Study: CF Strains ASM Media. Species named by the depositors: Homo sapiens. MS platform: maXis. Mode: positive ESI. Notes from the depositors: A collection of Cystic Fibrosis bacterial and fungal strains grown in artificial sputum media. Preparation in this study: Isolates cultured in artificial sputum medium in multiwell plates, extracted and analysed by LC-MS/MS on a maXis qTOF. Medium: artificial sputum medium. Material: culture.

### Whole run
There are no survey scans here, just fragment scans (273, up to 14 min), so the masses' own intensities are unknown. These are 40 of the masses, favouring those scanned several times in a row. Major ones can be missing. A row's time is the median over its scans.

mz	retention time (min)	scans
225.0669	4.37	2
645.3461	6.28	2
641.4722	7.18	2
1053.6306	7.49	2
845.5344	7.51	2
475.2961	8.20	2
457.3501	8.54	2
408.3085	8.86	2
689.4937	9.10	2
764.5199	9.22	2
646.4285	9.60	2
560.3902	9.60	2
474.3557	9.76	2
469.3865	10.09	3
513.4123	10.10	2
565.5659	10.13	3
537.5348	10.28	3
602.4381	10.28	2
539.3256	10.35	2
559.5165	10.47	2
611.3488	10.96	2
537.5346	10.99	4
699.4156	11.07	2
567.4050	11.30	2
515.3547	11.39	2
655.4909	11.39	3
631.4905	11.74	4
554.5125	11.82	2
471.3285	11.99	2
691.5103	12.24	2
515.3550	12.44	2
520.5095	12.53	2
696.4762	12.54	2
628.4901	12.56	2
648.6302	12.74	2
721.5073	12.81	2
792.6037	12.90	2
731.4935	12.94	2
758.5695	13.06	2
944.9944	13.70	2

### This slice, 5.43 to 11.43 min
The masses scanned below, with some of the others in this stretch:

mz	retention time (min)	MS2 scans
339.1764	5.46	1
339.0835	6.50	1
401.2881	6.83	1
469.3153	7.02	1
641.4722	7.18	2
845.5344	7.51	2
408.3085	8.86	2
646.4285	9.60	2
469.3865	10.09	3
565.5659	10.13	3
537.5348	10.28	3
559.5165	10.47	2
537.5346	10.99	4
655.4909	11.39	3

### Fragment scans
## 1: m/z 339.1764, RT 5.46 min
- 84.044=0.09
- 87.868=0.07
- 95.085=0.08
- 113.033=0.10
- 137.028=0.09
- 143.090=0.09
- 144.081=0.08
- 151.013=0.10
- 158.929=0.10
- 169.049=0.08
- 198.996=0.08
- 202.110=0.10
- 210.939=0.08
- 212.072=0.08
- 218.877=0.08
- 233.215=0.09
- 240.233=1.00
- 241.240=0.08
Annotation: Low-mass fragments fit 144.081 C10H10N+, 95.085 C7H11+.

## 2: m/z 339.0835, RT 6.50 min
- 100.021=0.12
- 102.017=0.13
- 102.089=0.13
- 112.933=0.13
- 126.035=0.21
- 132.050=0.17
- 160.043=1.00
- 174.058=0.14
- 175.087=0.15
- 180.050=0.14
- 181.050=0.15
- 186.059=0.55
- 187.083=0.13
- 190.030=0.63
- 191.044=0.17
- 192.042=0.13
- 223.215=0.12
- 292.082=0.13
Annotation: Tentatively Pyochelin Methyl Ester, COC(=O)C1CSC(C2CSC(c3ccccc3O)=N2)N1C or a related isomer (C15H18N2O3S2, [M+H]+).

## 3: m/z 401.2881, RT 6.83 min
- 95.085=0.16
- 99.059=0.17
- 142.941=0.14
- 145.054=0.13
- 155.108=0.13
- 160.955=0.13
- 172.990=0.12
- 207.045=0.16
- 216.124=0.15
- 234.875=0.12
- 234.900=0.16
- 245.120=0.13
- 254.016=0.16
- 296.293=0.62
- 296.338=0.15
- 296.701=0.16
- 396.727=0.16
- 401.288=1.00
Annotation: Low-mass fragments fit 155.108 C9H15O2+, 95.085 C7H11+.

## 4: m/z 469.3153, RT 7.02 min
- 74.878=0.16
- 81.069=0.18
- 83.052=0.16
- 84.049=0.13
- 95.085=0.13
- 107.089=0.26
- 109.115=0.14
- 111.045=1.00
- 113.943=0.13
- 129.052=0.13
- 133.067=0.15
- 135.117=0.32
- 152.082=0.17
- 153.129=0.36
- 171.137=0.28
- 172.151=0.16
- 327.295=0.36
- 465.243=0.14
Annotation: Ion formula probably C26H45O7+. Some main peaks are unassigned, so the spectrum may be mixed.

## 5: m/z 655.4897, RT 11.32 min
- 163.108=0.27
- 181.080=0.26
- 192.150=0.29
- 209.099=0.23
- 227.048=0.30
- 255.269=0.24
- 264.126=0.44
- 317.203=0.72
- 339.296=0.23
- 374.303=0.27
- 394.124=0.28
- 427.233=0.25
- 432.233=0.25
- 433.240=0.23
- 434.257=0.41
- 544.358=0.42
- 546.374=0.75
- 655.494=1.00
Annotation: Ion formula probably C39H68NaO6+. This spectrum alone may not be enough to confirm it. Some main peaks are unassigned, so the spectrum may be mixed.

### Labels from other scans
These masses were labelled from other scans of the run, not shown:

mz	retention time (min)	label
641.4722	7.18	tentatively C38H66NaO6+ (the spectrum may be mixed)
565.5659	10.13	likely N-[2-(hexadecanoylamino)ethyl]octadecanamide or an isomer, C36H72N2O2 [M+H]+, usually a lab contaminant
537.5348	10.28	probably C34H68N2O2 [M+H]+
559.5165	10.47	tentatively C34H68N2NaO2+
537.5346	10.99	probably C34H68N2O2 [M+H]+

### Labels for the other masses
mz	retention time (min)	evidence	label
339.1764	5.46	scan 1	unassigned
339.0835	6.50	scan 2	tentatively Pyochelin Methyl Ester or an isomer, C15H18N2O3S2 [M+H]+
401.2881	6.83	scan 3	unassigned
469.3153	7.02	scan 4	tentatively C26H45O7+ (the spectrum may be mixed)
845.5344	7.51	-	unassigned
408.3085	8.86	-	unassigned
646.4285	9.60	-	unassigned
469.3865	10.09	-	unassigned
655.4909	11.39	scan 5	tentatively C39H68NaO6+ (the spectrum may be mixed)